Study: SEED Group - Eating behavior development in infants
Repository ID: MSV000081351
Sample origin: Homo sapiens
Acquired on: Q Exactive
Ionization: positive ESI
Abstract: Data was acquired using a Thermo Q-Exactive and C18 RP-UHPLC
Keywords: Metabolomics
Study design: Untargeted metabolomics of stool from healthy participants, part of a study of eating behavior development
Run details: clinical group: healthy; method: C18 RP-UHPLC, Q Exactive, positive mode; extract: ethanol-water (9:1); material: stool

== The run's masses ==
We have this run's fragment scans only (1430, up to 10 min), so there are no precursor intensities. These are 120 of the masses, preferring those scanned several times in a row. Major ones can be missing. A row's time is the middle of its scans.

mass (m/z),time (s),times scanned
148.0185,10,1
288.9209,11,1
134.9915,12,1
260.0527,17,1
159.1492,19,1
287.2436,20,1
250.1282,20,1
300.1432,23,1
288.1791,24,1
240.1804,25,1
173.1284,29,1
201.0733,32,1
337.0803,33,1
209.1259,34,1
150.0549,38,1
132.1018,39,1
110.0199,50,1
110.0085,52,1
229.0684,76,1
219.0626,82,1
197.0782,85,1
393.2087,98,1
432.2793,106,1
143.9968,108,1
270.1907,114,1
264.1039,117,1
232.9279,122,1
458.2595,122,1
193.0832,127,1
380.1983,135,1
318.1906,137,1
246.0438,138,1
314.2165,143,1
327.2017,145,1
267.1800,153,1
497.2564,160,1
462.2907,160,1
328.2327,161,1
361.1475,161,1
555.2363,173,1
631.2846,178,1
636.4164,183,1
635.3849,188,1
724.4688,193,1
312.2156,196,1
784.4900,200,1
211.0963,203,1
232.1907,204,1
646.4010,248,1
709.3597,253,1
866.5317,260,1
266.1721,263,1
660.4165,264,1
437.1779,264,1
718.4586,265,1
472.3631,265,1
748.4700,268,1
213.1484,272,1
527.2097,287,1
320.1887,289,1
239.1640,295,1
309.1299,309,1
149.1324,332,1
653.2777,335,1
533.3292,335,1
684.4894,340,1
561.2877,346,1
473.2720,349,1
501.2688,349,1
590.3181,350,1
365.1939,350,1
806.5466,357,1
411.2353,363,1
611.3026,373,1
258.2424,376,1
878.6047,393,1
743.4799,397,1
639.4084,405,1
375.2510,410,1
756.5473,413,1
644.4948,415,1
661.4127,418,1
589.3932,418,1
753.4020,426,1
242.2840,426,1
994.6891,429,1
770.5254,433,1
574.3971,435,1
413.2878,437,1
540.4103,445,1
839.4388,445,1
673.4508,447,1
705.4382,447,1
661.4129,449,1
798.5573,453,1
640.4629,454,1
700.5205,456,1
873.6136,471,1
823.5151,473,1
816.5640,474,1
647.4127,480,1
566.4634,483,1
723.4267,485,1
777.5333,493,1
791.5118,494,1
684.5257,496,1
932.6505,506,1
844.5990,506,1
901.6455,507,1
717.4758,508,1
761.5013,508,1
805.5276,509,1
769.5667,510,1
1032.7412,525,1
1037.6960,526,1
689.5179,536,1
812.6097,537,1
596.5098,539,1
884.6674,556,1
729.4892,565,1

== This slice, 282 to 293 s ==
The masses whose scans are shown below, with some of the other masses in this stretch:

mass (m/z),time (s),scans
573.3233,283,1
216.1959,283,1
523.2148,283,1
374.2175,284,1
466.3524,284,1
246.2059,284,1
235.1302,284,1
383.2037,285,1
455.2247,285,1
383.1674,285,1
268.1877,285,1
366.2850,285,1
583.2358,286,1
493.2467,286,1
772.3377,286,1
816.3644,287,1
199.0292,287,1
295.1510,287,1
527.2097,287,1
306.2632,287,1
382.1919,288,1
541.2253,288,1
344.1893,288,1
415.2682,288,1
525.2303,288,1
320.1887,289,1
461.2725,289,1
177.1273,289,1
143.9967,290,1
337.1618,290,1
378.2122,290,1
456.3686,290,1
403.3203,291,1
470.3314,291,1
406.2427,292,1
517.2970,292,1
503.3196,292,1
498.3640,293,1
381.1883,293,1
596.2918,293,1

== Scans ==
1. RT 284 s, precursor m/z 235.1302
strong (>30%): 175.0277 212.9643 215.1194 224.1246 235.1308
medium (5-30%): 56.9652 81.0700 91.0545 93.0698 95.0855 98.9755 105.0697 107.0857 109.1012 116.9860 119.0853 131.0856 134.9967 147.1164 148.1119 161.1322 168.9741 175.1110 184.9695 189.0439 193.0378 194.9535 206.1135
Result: Ion formula probably C12H20NaO3+. This scan alone may not settle the call. Much of the strong signal is not assigned to this ion.

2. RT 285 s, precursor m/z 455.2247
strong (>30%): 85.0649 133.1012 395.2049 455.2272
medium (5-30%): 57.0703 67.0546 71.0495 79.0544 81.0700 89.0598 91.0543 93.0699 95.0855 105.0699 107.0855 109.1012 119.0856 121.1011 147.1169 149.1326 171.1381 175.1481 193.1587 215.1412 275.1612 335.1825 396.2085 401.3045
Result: Likely formula C21H36O9 ([M+Na]+, ion C21H36NaO9+).
Fragment ions:
- 455.2272: C21H36NaO9+ precursor
- 395.2049: C19H32NaO7+ (loss of C2H4O2)
- 335.1825: C17H28NaO5+ (loss of C4H8O4)
- 275.1612: C15H24NaO3+ (loss of C6H12O6)
- 215.1412: C13H20NaO+
- 193.1587: C13H21O+
- 175.1481: C13H19+
- 171.1381: C10H19O2+
- 149.1326: C11H17+
- 147.1169: C11H15+
- 121.1011: C9H13+
- 119.0856: C9H11+
- 109.1012: C8H13+
- 107.0855: C8H11+
- 105.0699: C8H9+
- 95.0855: C7H11+
- 93.0699: C7H9+
- 91.0543: C7H7+
- 89.0598: C4H9O2+
- 85.0649: C5H9O+
- 81.0700: C6H9+
- 79.0544: C6H7+
- 71.0495: C4H7O+
- 67.0546: C5H7+
- 57.0703: C4H9+

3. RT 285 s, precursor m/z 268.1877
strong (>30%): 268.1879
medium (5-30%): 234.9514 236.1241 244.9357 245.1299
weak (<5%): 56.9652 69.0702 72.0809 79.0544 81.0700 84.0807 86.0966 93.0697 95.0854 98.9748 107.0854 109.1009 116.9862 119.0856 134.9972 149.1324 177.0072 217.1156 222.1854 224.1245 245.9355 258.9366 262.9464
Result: The ion is C13H27NNaO3+. Another ion of the same compound would help confirm this.

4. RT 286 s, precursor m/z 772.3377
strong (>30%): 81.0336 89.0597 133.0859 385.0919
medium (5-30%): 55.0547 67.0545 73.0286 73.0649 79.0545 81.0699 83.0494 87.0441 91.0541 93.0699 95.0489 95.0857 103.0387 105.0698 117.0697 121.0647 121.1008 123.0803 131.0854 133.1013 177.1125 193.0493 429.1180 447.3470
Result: Likely formula C36H50O17 ([M+NH4]+, ion C36H54NO17+). This scan alone may not settle the call.
Fragment ions:
- 447.3470: C28H47O4+
- 385.0919: C20H17O8+
- 193.0493: C10H9O4+
- 177.1125: C8H17O4+
- 131.0854: C10H11+
- 123.0803: C8H11O+
- 121.1008: C9H13+
- 121.0647: C8H9O+
- 117.0697: C9H9+
- 105.0698: C8H9+
- 103.0387: C4H7O3+
- 95.0857: C7H11+
- 95.0489: C6H7O+
- 93.0699: C7H9+
- 91.0541: C7H7+
- 89.0597: C4H9O2+
- 87.0441: C4H7O2+
- 83.0494: C5H7O+
- 81.0699: C6H9+
- 81.0336: C5H5O+
- 79.0545: C6H7+
- 73.0649: C4H9O+
- 73.0286: C3H5O2+
- 67.0545: C5H7+
- 55.0547: C4H7+

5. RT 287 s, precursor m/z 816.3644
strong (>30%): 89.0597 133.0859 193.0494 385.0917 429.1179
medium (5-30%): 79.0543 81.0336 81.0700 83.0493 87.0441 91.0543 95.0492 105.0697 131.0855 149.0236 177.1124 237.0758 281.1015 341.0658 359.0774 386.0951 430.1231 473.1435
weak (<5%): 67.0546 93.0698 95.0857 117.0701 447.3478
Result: Likely formula C38H54O18 ([M+NH4]+, ion C38H58NO18+).
Fragment ions:
- 447.3478: C28H47O4+
- 429.1179: C22H21O9+
- 385.0917: C20H17O8+
- 359.0774: C18H15O8+
- 341.0658: C18H13O7+
- 281.1015: C14H17O6+
- 237.0758: C12H13O5+
- 193.0494: C10H9O4+
- 177.1124: C8H17O4+
- 149.0236: C8H5O3+
- 131.0855: C10H11+
- 105.0697: C8H9+
- 95.0857: C7H11+
- 95.0492: C6H7O+
- 93.0698: C7H9+
- 91.0543: C7H7+
- 89.0597: C4H9O2+
- 87.0441: C4H7O2+
- 83.0493: C5H7O+
- 81.0700: C6H9+
- 81.0336: C5H5O+
- 79.0543: C6H7+
- 67.0546: C5H7+

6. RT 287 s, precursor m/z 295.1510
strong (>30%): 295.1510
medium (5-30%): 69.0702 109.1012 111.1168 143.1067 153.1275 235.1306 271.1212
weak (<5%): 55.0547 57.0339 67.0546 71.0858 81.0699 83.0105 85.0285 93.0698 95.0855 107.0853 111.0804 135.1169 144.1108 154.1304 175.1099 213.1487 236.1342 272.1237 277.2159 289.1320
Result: Likely formula C14H24O5 ([M+Na]+, ion C14H24NaO5+).
Fragment ions:
- 295.1510: C14H24NaO5+ precursor
- 235.1306: C12H20NaO3+ (loss of C2H4O2)
- 213.1487: C12H21O3+ (loss of C2H3NaO2)
- 175.1099: C10H16NaO+ (loss of C4H8O4)
- 153.1275: C10H17O+ (loss of C4H7NaO4)
- 143.1067: C8H15O2+ (loss of C6H9NaO3)
- 135.1169: C10H15+ (loss of C4H9NaO5)
- 111.1168: C8H15+ (loss of C6H9NaO5)
- 111.0804: C7H11O+ (loss of C7H13NaO4)
- 109.1012: C8H13+ (loss of C6H11NaO5)
- 107.0853: C8H11+ (loss of C6H13NaO5)
- 95.0855: C7H11+
- 93.0698: C7H9+
- 85.0285: C4H5O2+
- 83.0105: C2H4NaO2+
- 81.0699: C6H9+
- 71.0858: C5H11+
- 69.0702: C5H9+
- 67.0546: C5H7+
- 57.0339: C3H5O+
- 55.0547: C4H7+

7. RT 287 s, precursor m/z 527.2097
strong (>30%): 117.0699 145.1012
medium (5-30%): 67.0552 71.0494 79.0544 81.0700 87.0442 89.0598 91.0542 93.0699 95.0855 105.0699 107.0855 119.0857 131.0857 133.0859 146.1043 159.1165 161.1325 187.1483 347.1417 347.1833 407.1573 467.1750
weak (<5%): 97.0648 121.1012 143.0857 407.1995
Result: Small ions: 161.1325 C12H17+, 159.1165 C12H15+, 145.1012 C11H13+, 131.0857 C10H11+, 119.0857 C9H11+, 117.0699 C9H9+, 107.0855 C8H11+, 105.0699 C8H9+, 95.0855 C7H11+, 93.0699 C7H9+, 91.0542 C7H7+, 89.0598 C4H9O2+, 87.0442 C4H7O2+, 81.0700 C6H9+, 79.0544 C6H7+, 71.0494 C4H7O+. Often a marker: 91.0542 (benzyl or tropylium), 89.0598 (polyethylene glycol unit); isomers are possible. No confident formula. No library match.

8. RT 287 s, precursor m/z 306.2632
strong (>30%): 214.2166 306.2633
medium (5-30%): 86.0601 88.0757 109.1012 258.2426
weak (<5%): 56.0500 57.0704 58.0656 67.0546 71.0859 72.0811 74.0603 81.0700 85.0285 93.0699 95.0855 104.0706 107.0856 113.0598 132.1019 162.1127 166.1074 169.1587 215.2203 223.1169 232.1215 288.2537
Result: Ion formula probably C16H36NO4+. This spectrum alone may not be enough to confirm it.
Fragment ions:
- 306.2633: C16H36NO4+ precursor
- 288.2537: C16H34NO3+ (loss of H2O)
- 258.2426: C15H32NO2+ (loss of CH4O2)
- 214.2166: C13H28NO+ (loss of C3H8O3)
- 166.1074: C6H16NO4+ (loss of C10H20)
- 162.1127: C7H16NO3+ (loss of C9H20O)
- 132.1019: C6H14NO2+ (loss of C10H22O2)
- 113.0598: C6H9O2+
- 109.1012: C8H13+
- 107.0856: C8H11+
- 104.0706: C4H10NO2+
- 95.0855: C7H11+
- 88.0757: C4H10NO+
- 86.0601: C4H8NO+
- 85.0285: C4H5O2+
- 81.0700: C6H9+
- 74.0603: C3H8NO+
- 72.0811: C4H10N+
- 67.0546: C5H7+
- 58.0656: C3H8N+
- 57.0704: C4H9+
- 56.0500: C3H6N+
Possible structures for C16H35NO4 [M+H]+ (probability):
- 2-hydroxy-N,N-bis(2-hydroxyethyl)dodecan-1-amine oxide, CCCCCCCCCCC(O)C[N+]([O-])(CCO)CCO, p=9%
- [O-][N+](CCO)(CCO)CCCCCCCCCCCCO (in silico), p=7%
- other, p=84%

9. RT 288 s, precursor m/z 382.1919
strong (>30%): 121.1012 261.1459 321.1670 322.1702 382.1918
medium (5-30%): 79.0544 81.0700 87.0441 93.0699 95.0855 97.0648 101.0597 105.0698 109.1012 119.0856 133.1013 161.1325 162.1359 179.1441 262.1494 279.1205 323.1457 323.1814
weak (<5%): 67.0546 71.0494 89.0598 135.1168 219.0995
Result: Likely formula C18H30O7 ([M+Na]+, ion C18H30NaO7+). The selected precursor is its M+1 isotope peak.

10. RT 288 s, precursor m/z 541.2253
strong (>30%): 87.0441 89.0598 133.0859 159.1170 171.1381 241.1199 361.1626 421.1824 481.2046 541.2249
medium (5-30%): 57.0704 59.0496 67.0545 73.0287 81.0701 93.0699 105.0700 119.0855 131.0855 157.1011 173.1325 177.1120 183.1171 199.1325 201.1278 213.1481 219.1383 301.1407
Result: Ion formula probably C24H38NaO12+.
Fragment ions:
- 541.2249: C24H38NaO12+ precursor
- 481.2046: C22H34NaO10+ (loss of C2H4O2)
- 421.1824: C20H30NaO8+ (loss of C4H8O4)
- 361.1626: C18H26NaO6+ (loss of C6H12O6)
- 301.1407: C16H22NaO4+
- 241.1199: C14H18NaO2+
- 219.1383: C14H19O2+
- 213.1481: C12H21O3+
- 201.1278: C14H17O+
- 199.1325: C11H19O3+
- 183.1171: C14H15+
- 177.1120: C8H17O4+
- 173.1325: C13H17+
- 171.1381: C10H19O2+
- 159.1170: C12H15+
- 157.1011: C12H13+
- 131.0855: C10H11+
- 119.0855: C9H11+
- 105.0700: C8H9+
- 93.0699: C7H9+
- 89.0598: C4H9O2+
- 87.0441: C4H7O2+
- 81.0701: C6H9+
- 73.0287: C3H5O2+
- 67.0545: C5H7+
- 59.0496: C3H7O+
- 57.0704: C4H9+

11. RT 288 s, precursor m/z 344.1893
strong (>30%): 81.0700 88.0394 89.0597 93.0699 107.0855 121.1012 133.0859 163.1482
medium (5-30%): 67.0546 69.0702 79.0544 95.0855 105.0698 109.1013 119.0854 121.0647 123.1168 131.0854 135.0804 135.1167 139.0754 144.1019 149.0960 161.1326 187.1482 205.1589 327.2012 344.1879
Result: Likely formula C17H29NO4S ([M+H]+, ion C17H30NO4S+).
Fragment ions:
- 344.1879: C17H30NO4S+ precursor
- 205.1589: C14H21O+ (loss of C3H9NO3S)
- 187.1482: C14H19+
- 163.1482: C12H19+ (loss of C5H11NO4S)
- 161.1326: C12H17+ (loss of C5H13NO4S)
- 149.0960: C10H13O+ (loss of C7H17NO3S)
- 144.1019: C7H14NO2+
- 139.0754: C8H11O2+
- 135.1167: C10H15+
- 135.0804: C9H11O+
- 131.0854: C10H11+
- 123.1168: C9H15+
- 121.1012: C9H13+
- 121.0647: C8H9O+
- 119.0854: C9H11+
- 109.1013: C8H13+
- 107.0855: C8H11+
- 105.0698: C8H9+
- 95.0855: C7H11+
- 93.0699: C7H9+
- 88.0394: C3H6NO2+
- 81.0700: C6H9+
- 79.0544: C6H7+
- 69.0702: C5H9+
- 67.0546: C5H7+

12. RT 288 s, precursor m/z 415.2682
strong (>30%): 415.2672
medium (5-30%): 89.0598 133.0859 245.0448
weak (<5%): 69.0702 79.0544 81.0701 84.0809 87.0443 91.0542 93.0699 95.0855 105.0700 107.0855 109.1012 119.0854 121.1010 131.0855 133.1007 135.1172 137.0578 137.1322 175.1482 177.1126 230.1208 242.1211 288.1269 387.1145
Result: Small ions: 137.1322 C10H17+, 135.1172 C10H15+, 131.0855 C10H11+, 121.1010 C9H13+, 119.0854 C9H11+, 109.1012 C8H13+, 107.0855 C8H11+, 105.0700 C8H9+, 95.0855 C7H11+, 93.0699 C7H9+, 91.0542 C7H7+, 89.0598 C4H9O2+, 87.0443 C4H7O2+, 84.0809 C5H10N+, 81.0701 C6H9+, 79.0544 C6H7+, 69.0702 C5H9+. Often a marker: 89.0598 (polyethylene glycol unit); isomers are possible. No confident formula. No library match.

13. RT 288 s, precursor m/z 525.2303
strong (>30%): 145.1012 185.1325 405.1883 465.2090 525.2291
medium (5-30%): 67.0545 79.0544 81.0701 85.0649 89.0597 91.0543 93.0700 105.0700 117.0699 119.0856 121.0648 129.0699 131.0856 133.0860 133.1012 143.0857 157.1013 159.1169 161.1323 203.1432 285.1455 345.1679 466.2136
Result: Likely formula C24H38O11 ([M+Na]+, ion C24H38NaO11+).
Fragment ions:
- 525.2291: C24H38NaO11+ precursor
- 465.2090: C22H34NaO9+ (loss of C2H4O2)
- 405.1883: C20H30NaO7+ (loss of C4H8O4)
- 345.1679: C18H26NaO5+ (loss of C6H12O6)
- 285.1455: C16H22NaO3+
- 203.1432: C14H19O+
- 185.1325: C14H17+
- 161.1323: C12H17+
- 159.1169: C12H15+
- 157.1013: C12H13+
- 145.1012: C11H13+
- 143.0857: C11H11+
- 131.0856: C10H11+
- 129.0699: C10H9+
- 121.0648: C8H9O+
- 119.0856: C9H11+
- 117.0699: C9H9+
- 105.0700: C8H9+
- 93.0700: C7H9+
- 91.0543: C7H7+
- 89.0597: C4H9O2+
- 85.0649: C5H9O+
- 81.0701: C6H9+
- 79.0544: C6H7+
- 67.0545: C5H7+

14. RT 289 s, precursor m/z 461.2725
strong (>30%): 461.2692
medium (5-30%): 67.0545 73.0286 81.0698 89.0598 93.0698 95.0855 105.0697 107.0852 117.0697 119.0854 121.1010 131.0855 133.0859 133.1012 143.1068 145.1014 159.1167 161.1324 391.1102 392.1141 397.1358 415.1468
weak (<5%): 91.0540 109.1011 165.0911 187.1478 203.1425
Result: Small ions: 161.1324 C12H17+, 159.1167 C12H15+, 145.1014 C11H13+, 143.1068 C8H15O2+, 131.0855 C10H11+, 121.1010 C9H13+, 119.0854 C9H11+, 117.0697 C9H9+, 109.1011 C8H13+, 107.0852 C8H11+, 105.0697 C8H9+, 95.0855 C7H11+, 93.0698 C7H9+, 91.0540 C7H7+, 89.0598 C4H9O2+, 81.0698 C6H9+, 73.0286 C3H5O2+, 67.0545 C5H7+. Often a marker: 91.0540 (benzyl or tropylium), 89.0598 (polyethylene glycol unit); isomers are possible. No confident formula. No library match.

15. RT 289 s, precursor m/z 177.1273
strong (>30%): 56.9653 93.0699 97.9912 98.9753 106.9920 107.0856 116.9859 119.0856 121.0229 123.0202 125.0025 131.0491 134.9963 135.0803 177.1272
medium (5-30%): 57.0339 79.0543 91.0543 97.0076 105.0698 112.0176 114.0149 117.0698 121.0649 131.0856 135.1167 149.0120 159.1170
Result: The ion is C12H17O+. Much of the strong signal is not assigned to this ion.

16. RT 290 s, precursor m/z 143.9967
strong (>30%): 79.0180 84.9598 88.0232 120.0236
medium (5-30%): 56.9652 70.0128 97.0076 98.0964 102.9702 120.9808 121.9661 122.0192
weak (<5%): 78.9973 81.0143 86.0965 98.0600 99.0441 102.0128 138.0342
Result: Small ions: 79.0180 C5H3O+. No confident formula. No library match.

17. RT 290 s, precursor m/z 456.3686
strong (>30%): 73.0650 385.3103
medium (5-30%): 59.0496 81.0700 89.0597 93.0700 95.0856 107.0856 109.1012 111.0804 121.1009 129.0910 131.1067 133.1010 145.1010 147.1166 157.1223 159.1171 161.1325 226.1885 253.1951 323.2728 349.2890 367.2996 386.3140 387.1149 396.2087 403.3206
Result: Likely formula C26H46O5 ([M+NH4]+, ion C26H50NO5+). Class: Steroids and steroid derivatives.
Fragment ions:
- 403.3206: C26H43O3+ (loss of 2 H2O + NH3)
- 385.3103: C26H41O2+
- 367.2996: C26H39O+
- 323.2728: C24H35+
- 161.1325: C12H17+
- 159.1171: C12H15+
- 157.1223: C9H17O2+
- 147.1166: C11H15+
- 145.1010: C11H13+
- 131.1067: C7H15O2+
- 129.0910: C7H13O2+
- 121.1009: C9H13+
- 111.0804: C7H11O+
- 109.1012: C8H13+
- 107.0856: C8H11+
- 95.0856: C7H11+
- 93.0700: C7H9+
- 81.0700: C6H9+
- 73.0650: C4H9O+
- 59.0496: C3H7O+
Possible structures for C26H46O5 [M+NH4]+ (probability):
- CC(O)C(O)CCC(C)C1CCC2C3C(O)CC4CC(O)CCC4(C)C3CC(O)C12C, p=12%
- CC(CCC(O)C(O)CO)C1CCC2C3C(O)CC4CC(O)CCC4(C)C3CCC12C (in silico), p=5%
- CC(CCC(O)CCO)C1CCC2C3C(O)CC4CC(O)CCC4(C)C3CC(O)C12C, p=4%
- other, p=79%

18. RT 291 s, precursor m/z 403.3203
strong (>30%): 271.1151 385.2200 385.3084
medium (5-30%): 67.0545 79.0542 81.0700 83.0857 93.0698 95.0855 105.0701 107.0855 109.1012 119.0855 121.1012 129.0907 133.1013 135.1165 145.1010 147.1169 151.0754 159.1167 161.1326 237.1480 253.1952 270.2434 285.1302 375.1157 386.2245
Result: Elutes with scan 17, and together they fit one molecule, C26H46O5, as [M+NH4]+ there and [M+H-2H2O]+ here. So this ion is probably C26H43O3+.

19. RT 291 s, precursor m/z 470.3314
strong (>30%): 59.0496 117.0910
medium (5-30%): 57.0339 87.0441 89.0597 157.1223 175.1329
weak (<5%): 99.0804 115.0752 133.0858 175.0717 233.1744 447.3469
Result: Ion formula probably C22H48NO9+.
Fragment ions:
- 175.1329: C9H19O3+
- 157.1223: C9H17O2+
- 117.0910: C6H13O2+
- 89.0597: C4H9O2+
- 87.0441: C4H7O2+
- 59.0496: C3H7O+
- 57.0339: C3H5O+

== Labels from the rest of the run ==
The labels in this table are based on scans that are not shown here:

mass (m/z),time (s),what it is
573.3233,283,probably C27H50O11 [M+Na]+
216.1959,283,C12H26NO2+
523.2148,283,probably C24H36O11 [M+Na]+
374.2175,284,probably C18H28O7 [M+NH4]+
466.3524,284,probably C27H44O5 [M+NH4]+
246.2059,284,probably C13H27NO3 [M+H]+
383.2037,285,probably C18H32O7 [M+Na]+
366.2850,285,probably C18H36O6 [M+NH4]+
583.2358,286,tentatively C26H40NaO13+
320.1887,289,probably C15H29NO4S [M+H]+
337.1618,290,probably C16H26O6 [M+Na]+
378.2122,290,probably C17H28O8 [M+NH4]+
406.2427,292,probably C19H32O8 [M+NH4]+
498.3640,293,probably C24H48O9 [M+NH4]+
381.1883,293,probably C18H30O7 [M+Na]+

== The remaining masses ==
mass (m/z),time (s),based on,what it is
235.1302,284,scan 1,tentatively C12H20NaO3+ (the spectrum may be mixed)
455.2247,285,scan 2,probably C21H36O9 [M+Na]+
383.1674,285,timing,probably [M+Na]+ of the molecule that gives 378.2122 (C17H28O8)
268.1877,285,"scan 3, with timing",probably [M+Na]+ of the molecule that gives 246.2059 (C13H27NO3)
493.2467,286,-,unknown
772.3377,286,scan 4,probably C36H50O17 [M+NH4]+
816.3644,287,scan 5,probably C38H54O18 [M+NH4]+
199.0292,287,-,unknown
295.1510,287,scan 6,probably C14H24O5 [M+Na]+
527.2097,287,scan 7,unknown
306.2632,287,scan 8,tentatively C16H36NO4+
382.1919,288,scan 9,perhaps an isotope peak of C18H30NaO7+
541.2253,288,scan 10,tentatively C24H38NaO12+
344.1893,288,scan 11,probably C17H29NO4S [M+H]+
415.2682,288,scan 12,unknown
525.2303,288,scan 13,probably C24H38O11 [M+Na]+
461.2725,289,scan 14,unknown
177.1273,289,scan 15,probably C12H17O+ (the spectrum may be mixed)
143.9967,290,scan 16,unknown
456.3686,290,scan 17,probably C26H46O5 [M+NH4]+
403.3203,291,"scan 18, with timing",probably [M+H-2H2O]+ of the molecule that gives 456.3686 (C26H46O5)
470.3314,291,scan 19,tentatively C22H48NO9+
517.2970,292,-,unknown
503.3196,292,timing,probably [M+Na]+ of the molecule that gives 498.3640 (C24H48O9)
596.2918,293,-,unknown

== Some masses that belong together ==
- At 284 s, 2 masses probably come from one molecule, C13H27NO3: 246.2059 [M+H]+ and 268.1877 [M+Na]+.
- At 290 s, 2 masses probably come from one molecule, C17H28O8: 378.2122 [M+NH4]+ and 383.1674 [M+Na]+.
- At 290 s, 2 masses probably come from one molecule, C26H46O5: 456.3686 [M+NH4]+ and 403.3203 [M+H-2H2O]+.
- At 293 s, 2 masses probably come from one molecule, C24H48O9: 498.3640 [M+NH4]+ and 503.3196 [M+Na]+.